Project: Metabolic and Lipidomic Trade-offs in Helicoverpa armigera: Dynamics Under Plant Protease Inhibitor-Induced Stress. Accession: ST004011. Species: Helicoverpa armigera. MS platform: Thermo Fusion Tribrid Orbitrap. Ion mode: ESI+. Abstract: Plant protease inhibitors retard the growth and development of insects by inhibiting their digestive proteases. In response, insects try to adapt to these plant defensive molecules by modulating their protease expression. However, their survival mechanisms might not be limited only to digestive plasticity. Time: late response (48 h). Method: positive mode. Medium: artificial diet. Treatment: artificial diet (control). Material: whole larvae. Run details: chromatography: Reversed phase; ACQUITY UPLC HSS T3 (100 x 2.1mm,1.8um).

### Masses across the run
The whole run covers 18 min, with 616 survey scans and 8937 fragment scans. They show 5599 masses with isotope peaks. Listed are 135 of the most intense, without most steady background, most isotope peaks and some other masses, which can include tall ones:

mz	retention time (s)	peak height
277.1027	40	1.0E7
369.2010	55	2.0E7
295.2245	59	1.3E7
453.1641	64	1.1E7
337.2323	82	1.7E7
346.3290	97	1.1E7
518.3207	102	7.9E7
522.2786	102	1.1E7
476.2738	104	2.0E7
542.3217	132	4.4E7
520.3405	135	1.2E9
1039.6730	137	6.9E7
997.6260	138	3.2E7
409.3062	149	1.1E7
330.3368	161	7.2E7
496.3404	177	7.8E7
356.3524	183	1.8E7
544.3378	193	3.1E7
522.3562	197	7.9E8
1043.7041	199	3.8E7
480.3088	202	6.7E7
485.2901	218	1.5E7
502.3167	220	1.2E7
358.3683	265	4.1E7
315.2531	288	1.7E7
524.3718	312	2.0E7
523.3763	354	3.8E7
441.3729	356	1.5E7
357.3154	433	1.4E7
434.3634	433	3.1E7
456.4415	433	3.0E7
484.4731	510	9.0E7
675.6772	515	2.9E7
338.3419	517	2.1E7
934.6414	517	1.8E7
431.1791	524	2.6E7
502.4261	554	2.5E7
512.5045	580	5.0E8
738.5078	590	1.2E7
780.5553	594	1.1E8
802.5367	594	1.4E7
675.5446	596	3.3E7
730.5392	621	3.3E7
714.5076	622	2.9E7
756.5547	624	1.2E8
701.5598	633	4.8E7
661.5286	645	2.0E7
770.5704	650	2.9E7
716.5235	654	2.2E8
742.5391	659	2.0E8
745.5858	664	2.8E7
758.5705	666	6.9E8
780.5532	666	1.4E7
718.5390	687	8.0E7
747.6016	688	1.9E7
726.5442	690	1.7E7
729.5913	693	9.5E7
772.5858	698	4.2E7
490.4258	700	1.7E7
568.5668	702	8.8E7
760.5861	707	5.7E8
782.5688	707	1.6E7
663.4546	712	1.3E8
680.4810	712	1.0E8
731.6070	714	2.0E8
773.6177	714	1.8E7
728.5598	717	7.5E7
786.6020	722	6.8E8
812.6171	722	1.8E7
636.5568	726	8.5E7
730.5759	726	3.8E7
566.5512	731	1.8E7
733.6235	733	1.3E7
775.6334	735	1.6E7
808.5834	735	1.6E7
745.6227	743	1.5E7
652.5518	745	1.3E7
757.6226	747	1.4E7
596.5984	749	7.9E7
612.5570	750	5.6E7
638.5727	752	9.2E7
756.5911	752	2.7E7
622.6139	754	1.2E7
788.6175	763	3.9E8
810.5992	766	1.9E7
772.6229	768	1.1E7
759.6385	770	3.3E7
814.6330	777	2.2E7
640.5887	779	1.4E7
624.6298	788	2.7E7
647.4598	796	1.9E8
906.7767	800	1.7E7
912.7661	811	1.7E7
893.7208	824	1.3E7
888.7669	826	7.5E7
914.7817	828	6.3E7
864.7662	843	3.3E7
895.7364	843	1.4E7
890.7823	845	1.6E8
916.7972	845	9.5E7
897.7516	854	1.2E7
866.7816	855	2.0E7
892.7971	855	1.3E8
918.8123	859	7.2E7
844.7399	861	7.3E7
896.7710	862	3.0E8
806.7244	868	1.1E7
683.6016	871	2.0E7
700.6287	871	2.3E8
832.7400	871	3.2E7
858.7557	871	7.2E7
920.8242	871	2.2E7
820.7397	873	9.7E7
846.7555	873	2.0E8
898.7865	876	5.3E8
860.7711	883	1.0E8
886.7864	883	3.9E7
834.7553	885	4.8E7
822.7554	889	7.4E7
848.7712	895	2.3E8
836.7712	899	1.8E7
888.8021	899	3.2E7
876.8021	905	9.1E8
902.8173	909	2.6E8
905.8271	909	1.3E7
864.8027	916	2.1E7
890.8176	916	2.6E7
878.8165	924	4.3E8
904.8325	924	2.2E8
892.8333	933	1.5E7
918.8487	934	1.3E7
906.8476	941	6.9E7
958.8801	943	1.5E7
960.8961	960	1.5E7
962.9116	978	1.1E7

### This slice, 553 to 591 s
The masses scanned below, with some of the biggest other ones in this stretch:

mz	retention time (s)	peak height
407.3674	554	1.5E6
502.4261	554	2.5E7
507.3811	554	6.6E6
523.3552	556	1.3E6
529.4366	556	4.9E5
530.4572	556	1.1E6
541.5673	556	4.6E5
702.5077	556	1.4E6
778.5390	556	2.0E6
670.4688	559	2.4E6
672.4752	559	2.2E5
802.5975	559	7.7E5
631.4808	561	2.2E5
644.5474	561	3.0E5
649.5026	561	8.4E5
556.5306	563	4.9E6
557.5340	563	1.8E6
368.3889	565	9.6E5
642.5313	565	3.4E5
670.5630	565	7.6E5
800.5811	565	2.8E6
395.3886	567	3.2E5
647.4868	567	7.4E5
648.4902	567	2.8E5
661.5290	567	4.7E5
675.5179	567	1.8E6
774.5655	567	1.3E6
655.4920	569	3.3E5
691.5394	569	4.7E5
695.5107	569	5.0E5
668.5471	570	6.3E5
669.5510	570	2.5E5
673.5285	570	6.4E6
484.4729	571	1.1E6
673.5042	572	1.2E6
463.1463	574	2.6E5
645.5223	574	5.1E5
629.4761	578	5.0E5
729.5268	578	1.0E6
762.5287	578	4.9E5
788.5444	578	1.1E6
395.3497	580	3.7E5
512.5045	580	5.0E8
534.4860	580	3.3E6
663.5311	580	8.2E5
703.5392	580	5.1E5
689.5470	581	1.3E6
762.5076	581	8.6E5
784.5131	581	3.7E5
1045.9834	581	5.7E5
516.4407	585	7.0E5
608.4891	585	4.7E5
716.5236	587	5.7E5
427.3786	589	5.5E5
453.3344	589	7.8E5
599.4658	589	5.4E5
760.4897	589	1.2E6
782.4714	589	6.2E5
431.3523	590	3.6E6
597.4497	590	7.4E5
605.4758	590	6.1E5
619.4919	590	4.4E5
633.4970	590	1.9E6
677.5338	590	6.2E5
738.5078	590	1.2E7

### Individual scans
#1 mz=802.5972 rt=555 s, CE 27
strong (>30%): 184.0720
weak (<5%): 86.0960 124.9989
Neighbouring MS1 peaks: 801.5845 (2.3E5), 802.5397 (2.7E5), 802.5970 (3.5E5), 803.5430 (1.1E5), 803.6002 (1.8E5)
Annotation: [M+H]+ of PC 36:2;O, C44H84NO9P.
Fragment ions: 184.0720 C5H15NO4P+

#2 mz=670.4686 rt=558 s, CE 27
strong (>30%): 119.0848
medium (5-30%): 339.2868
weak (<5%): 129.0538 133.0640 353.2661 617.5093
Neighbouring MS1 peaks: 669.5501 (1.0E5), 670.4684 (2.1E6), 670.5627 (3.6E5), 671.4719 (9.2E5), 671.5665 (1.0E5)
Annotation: Tentative composition C40H64NO7+. A better scan would help confirm this.
Fragment ions: 119.0848 C9H11+ | 339.2868 C21H39O3+

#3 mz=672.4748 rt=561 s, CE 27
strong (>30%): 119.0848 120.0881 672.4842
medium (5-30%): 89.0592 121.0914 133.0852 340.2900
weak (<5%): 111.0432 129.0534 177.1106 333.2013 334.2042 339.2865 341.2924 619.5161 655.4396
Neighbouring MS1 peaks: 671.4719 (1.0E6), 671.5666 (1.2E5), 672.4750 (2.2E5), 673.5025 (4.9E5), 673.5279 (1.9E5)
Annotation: Tentative composition C40H64NO7+. The selected precursor is its M+2 isotope peak.

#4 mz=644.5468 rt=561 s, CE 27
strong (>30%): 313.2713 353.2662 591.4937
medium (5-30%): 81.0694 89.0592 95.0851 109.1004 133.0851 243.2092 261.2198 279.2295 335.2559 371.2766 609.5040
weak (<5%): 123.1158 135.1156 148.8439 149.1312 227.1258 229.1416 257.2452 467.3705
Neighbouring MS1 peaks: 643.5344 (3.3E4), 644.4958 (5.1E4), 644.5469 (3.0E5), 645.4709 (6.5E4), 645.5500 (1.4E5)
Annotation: Composition C37H74NO7+; not identified further.
Fragment ions: 81.0694 C6H9+ | 95.0851 C7H11+ | 109.1004 C8H13+ | 123.1158 C9H15+ | 135.1156 C10H15+ | 243.2092 C18H27+ | 261.2198 C18H29O+ | 279.2295 C18H31O2+ | 313.2713 C19H37O3+ | 335.2559 C21H35O3+ | 353.2662 C21H37O4+ | 371.2766 C21H39O5+ | 591.4937 C37H67O5+ (loss of 2 H2O + NH3) | 609.5040 C37H69O6+ (loss of H2O + NH3)

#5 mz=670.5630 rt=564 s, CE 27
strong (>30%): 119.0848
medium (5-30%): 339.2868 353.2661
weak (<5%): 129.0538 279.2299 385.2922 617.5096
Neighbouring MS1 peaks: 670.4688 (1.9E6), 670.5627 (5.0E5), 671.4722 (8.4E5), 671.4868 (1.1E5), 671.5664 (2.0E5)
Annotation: Tentative composition C39H76NO7+. The spectrum may be mixed.
Fragment ions: 119.0848 C9H11+ | 339.2868 C21H39O3+ | 353.2661 C21H37O4+ | 617.5096 C39H69O5+ (loss of 2 H2O + NH3)

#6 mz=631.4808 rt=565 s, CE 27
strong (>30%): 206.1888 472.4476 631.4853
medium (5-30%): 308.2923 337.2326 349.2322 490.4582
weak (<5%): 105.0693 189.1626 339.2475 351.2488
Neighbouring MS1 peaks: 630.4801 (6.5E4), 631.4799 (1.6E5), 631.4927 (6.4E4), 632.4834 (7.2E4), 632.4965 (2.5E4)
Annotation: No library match. Tentative formulas, best first: C34H68N2O6P+ 0.57. If right, neutral C34H67N2O6P, [M+H]+. Assuming C34H68N2O6P+: fragment formulas: 490.4582 C32H60NO2+, 472.4476 C32H58NO+, 308.2923 C20H38NO+, 206.1888 C14H24N+.

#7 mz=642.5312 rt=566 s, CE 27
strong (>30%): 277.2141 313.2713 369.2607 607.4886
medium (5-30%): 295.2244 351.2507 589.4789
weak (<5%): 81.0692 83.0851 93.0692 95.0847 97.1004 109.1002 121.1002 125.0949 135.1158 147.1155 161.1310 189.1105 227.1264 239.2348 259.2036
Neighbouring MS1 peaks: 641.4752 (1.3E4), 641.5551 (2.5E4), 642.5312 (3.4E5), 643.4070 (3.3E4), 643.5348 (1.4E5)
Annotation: Tentative composition C37H72NO7+.
Fragment ions: 95.0847 C7H11+ | 109.1002 C8H13+ | 125.0949 C8H13O+ | 135.1158 C10H15+ | 189.1105 C9H17O4+ | 277.2141 C18H29O2+ | 295.2244 C18H31O3+ | 313.2713 C19H37O3+ | 351.2507 C21H35O4+ | 369.2607 C21H37O5+ | 589.4789 C37H65O5+ (loss of 2 H2O + NH3) | 607.4886 C37H67O6+ (loss of H2O + NH3)

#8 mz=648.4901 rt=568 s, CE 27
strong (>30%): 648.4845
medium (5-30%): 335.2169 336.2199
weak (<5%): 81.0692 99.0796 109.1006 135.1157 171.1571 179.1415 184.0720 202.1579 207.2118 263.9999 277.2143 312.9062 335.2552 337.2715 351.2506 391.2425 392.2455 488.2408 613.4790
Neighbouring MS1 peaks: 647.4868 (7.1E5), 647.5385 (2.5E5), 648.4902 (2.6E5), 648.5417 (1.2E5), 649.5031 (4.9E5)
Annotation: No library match. No confident formula. Fragments with one fitting formula: 135.1157 C10H15+, 109.1006 C8H13+, 99.0796 C6H11O+, 81.0692 C6H9+.

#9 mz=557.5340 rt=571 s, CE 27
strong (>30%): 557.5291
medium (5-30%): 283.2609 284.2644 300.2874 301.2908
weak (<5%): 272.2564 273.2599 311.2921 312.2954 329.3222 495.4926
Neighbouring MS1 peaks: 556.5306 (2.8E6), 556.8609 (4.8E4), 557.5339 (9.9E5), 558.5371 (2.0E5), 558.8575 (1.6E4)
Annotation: Tentative composition C34H70NO4+. The selected precursor is its M+1 isotope peak.

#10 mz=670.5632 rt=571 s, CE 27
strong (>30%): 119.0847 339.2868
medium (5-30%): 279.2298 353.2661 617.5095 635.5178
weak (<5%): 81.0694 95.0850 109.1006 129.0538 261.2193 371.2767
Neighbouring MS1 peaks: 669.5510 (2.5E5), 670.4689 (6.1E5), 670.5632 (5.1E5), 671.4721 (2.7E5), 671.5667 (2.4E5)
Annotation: Tentative composition C39H76NO7+. The spectrum may be mixed.
Fragment ions: 95.0850 C7H11+ | 119.0847 C9H11+ | 279.2298 C18H31O2+ | 339.2868 C21H39O3+ | 353.2661 C21H37O4+ | 617.5095 C39H69O5+ (loss of 2 H2O + NH3)

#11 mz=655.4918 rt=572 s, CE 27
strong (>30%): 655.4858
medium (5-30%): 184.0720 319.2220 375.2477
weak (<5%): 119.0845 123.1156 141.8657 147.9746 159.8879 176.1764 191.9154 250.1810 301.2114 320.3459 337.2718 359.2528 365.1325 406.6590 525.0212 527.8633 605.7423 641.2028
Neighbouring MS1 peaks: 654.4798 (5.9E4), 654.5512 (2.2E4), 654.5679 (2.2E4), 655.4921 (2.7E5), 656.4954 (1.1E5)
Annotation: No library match. Tentative formulas, best first: C39H68NaO6+ 0.13. Fragments with one fitting formula: 123.1156 C9H15+, 119.0845 C9H11+.

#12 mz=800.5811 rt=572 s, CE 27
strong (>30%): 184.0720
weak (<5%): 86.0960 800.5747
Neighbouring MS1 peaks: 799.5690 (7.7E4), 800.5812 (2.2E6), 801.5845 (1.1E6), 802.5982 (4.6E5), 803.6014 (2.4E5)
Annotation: A weak lead: PC 36:3;O, C44H82NO9P, [M+H]+.
Fragment ions: 184.0720 C5H15NO4P+ | 800.5747 C44H83NO9P+ (precursor)

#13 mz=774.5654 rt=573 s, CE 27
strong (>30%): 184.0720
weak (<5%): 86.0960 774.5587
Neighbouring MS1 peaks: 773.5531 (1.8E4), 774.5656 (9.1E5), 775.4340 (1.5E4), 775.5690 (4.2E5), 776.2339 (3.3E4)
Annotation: Likely the lipid PC 34:2;O (C42H80NO9P, [M+H]+).
Fragment ions: 184.0720 C5H15NO4P+ | 774.5587 C42H81NO9P+ (precursor)

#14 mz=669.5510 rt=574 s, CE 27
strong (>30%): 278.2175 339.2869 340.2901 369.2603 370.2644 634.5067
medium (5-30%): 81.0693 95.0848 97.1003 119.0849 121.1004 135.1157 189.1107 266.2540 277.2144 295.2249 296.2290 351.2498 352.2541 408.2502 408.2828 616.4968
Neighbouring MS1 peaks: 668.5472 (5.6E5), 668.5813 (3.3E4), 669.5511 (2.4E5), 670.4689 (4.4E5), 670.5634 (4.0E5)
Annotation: Tentative composition C39H74NO7+. The selected precursor is its M+1 isotope peak.

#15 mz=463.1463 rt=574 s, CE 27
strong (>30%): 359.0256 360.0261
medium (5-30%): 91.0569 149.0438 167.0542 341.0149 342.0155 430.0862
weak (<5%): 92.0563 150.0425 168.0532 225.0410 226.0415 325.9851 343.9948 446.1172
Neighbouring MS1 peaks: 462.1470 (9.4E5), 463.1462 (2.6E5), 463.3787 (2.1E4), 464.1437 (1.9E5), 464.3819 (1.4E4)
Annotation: Likely siloxane background ion. A better scan would help confirm this.

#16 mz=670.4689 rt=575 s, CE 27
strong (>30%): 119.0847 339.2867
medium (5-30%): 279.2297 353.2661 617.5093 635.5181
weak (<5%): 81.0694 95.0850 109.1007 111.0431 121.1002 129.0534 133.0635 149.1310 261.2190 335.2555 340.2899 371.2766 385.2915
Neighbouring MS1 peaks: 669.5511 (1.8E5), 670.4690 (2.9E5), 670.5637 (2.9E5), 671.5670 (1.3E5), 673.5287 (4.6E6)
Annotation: Tentative composition C40H64NO7+. A better scan would help confirm this. The spectrum may be mixed.
Fragment ions: 95.0850 C7H11+ | 119.0847 C9H11+ | 261.2190 C18H29O+ | 279.2297 C18H31O2+ | 339.2867 C21H39O3+ | 353.2661 C21H37O4+ | 371.2766 C21H39O5+

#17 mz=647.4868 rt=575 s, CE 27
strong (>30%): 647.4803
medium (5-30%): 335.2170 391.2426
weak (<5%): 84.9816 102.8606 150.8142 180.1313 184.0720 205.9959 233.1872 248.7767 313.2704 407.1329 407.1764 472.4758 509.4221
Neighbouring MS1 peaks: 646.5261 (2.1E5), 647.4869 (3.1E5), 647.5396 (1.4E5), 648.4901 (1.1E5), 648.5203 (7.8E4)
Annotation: C37H68NaO7+; most likely C37H68O7 as [M+Na]+. No structure assigned. Class: Glycerolipids. A better scan would help confirm this.
Fragment ions: 335.2170 C18H32NaO4+ | 391.2426 C21H36NaO5+ | 647.4803 C37H68NaO7+ (precursor)

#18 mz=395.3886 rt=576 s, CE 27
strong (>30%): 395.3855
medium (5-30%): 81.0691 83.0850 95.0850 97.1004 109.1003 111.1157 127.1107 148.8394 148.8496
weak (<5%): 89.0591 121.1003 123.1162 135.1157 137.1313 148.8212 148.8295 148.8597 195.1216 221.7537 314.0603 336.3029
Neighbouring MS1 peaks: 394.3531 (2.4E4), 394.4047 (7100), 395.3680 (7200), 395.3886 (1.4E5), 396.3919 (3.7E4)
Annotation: Tentative composition C26H51O2+.
Fragment ions: 81.0691 C6H9+ | 83.0850 C6H11+ | 95.0850 C7H11+ | 97.1004 C7H13+ | 109.1003 C8H13+ | 111.1157 C8H15+ | 121.1003 C9H13+ | 123.1162 C9H15+ | 127.1107 C8H15O+ | 135.1157 C10H15+ | 137.1313 C10H17+ | 395.3855 C26H51O2+ (precursor)

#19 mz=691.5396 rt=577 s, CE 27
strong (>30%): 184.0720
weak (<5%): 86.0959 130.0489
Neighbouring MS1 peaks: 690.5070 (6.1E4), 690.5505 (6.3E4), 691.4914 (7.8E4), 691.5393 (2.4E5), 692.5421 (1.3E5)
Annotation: Tentative composition C37H76N2O7P+.
Fragment ions: 184.0720 C5H15NO4P+

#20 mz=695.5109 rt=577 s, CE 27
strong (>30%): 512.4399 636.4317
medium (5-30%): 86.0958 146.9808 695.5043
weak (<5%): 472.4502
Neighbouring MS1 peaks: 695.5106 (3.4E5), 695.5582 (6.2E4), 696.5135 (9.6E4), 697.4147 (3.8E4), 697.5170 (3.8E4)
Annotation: C37H73N2NaO6P+; most likely C37H73N2O6P as [M+Na]+. No structure assigned. Class: Sphingolipids.
Fragment ions: 86.0958 C5H12N+ | 146.9808 C2H5NaO4P+ | 512.4399 C32H59NNaO2+ | 636.4317 C34H64NNaO6P+ (loss of C3H9N) | 695.5043 C37H73N2NaO6P+ (precursor)

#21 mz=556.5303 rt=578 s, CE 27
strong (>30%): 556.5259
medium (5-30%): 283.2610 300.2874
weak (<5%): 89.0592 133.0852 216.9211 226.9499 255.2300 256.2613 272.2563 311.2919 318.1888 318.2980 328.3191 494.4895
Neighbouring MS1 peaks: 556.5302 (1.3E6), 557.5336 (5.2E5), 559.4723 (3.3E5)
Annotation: Tentative composition C34H70NO4+. Class: Fatty Acyls.
Fragment ions: 255.2300 C16H31O2+ | 256.2613 C16H34NO+ | 272.2563 C16H34NO2+ | 283.2610 C18H35O2+ | 300.2874 C18H38NO2+ | 311.2919 C20H39O2+ | 328.3191 C20H42NO2+ | 494.4895 C32H64NO2+ (loss of C2H6O2) | 556.5259 C34H70NO4+ (precursor)

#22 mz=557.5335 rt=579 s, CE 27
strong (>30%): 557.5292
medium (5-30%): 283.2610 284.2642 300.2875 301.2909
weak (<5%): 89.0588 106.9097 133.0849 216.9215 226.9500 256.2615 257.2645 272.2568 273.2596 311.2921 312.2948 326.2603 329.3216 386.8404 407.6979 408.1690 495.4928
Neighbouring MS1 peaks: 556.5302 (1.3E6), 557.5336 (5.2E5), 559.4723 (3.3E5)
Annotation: Tentative composition C34H70NO4+. The selected precursor is its M+1 isotope peak.

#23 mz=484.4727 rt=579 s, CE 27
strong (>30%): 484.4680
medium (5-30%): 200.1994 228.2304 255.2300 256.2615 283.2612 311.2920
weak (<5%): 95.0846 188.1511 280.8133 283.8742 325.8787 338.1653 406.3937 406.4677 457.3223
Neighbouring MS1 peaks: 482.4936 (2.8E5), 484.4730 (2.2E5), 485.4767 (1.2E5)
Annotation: Formula only (level 4): C30H61NO3, [M+H]+.
Fragment ions: 95.0846 C7H11+ | 200.1994 C12H26NO+ | 228.2304 C14H30NO+ | 255.2300 C16H31O2+ | 256.2615 C16H34NO+ | 283.2612 C18H35O2+ | 311.2920 C20H39O2+ | 484.4680 C30H62NO3+ (precursor)

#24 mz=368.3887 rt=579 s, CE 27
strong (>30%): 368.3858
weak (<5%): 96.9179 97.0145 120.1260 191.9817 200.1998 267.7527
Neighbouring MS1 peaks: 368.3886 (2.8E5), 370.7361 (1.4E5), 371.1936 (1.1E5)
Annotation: Tentative composition C24H50NO+.

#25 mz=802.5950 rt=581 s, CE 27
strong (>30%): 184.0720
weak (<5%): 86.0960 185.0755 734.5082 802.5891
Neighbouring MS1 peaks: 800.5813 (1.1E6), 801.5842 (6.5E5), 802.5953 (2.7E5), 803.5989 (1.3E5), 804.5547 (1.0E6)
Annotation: [M+H]+ of PC 36:2;O, C44H84NO9P.
Fragment ions: 184.0720 C5H15NO4P+ | 802.5891 C44H85NO9P+ (precursor)

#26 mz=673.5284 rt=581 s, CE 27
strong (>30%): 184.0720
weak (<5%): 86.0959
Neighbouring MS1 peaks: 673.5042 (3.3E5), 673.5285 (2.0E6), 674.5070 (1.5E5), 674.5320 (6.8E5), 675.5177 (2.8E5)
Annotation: Elutes with scan 20, and the two masses fit one molecule, C37H73N2O6P, as [M+Na]+ there and [M+H]+ here. The ion is then C37H74N2O6P+.
Fragment ions: 184.0720 C5H15NO4P+

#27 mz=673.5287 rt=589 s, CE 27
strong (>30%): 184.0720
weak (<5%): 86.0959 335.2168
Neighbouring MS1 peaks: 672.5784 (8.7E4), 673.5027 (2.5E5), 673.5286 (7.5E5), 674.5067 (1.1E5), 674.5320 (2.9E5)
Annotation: This mass peaks at the same time as that of scan 20, and together they fit one molecule, C37H73N2O6P, as [M+Na]+ there and [M+H]+ here. SM 32:2;O2, C37H73N2O6P, [M+H]+; sphingomyelin by its class-specific fragments.
Fragment ions: 184.0720 C5H15NO4P+

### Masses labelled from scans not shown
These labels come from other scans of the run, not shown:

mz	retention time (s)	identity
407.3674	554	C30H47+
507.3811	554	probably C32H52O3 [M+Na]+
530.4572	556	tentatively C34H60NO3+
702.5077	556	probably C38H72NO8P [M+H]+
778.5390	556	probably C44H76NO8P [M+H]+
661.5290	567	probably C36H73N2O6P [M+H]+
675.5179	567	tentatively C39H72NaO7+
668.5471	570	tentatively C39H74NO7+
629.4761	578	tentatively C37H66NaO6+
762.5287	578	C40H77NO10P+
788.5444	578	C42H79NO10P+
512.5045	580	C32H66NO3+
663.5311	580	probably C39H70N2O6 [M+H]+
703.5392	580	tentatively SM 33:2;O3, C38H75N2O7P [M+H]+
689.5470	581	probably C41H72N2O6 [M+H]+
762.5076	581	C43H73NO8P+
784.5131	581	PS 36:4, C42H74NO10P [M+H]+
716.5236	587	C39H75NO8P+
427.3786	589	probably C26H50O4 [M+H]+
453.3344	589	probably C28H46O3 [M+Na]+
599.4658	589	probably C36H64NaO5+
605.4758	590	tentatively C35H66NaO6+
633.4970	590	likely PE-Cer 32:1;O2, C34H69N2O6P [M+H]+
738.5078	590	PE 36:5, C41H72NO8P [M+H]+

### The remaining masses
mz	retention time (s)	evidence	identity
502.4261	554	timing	probably [M+NH4]+ of the molecule that gives 507.3811 (C32H52O3)
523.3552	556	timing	probably [M+K]+ of the molecule that gives 507.3811 (C32H52O3)
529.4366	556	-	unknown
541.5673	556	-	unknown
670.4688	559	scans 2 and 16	tentatively C40H64NO7+
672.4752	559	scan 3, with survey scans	probably an isotope peak of 670.4688
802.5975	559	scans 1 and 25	PC 36:2;O, C44H84NO9P [M+H]+
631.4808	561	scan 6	unknown
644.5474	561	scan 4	C37H74NO7+
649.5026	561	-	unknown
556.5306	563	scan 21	tentatively C34H70NO4+
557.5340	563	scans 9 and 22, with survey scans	probably an isotope peak of 556.5306
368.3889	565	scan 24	tentatively C24H50NO+
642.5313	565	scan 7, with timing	probably [M+NH4]+ of the molecule that gives 647.4868 (C37H68O7)
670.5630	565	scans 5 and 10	tentatively C39H76NO7+ (the spectrum may be mixed)
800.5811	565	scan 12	tentatively PC 36:3;O, C44H82NO9P [M+H]+
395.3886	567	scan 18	tentatively C26H51O2+
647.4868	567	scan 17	probably C37H68O7 [M+Na]+
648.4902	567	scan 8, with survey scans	probably an isotope peak of 647.4868
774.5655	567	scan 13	likely PC 34:2;O, C42H80NO9P [M+H]+
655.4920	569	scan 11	unknown
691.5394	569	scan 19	tentatively C37H76N2O7P+
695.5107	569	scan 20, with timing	probably [M+Na]+ of the molecule that gives 673.5285 (SM 32:2;O2)
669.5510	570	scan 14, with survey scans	probably an isotope peak of 668.5471
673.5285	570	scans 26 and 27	SM 32:2;O2, C37H73N2O6P [M+H]+
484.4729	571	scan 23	probably C30H61NO3 [M+H]+
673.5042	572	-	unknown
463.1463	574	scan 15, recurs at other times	probably a siloxane background ion (perhaps background, or a peak's tail)
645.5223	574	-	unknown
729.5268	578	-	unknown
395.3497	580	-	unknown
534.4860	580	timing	probably [M+Na]+ of the molecule that gives 512.5045 (C32H65NO3)
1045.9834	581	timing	probably [2M+Na]+ of the molecule that gives 512.5045 (C32H65NO3)
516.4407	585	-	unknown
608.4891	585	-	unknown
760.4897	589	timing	probably [M+Na]+ of the molecule that gives 738.5078 (PE 36:5)
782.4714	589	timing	probably [M+2Na-H]+ of the molecule that gives 738.5078 (PE 36:5)
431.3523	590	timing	probably [M+H]+ of the molecule that gives 453.3344 (C28H46O3)
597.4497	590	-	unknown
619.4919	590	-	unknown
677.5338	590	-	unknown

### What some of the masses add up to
- At 554 s, 3 masses probably come from one molecule, C32H52O3: 507.3811 [M+Na]+, 502.4261 [M+NH4]+ and 523.3552 [M+K]+.
- At 567 s, 2 masses probably come from one molecule, C37H68O7: 647.4868 [M+Na]+ and 642.5313 [M+NH4]+.
- At 570 s, 2 masses probably come from one molecule, SM 32:2;O2 (C37H73N2O6P): 673.5285 [M+H]+ and 695.5107 [M+Na]+.
- At 580 s, 3 masses probably come from one molecule, C32H65NO3: 512.5045 [M+H]+, 534.4860 [M+Na]+ and 1045.9834 [2M+Na]+.
- At 589 s, 2 masses probably come from one molecule, C28H46O3: 453.3344 [M+Na]+ and 431.3523 [M+H]+.
- At 590 s, 3 masses probably come from one molecule, PE 36:5 (C41H72NO8P): 738.5078 [M+H]+, 760.4897 [M+Na]+ and 782.4714 [M+2Na-H]+.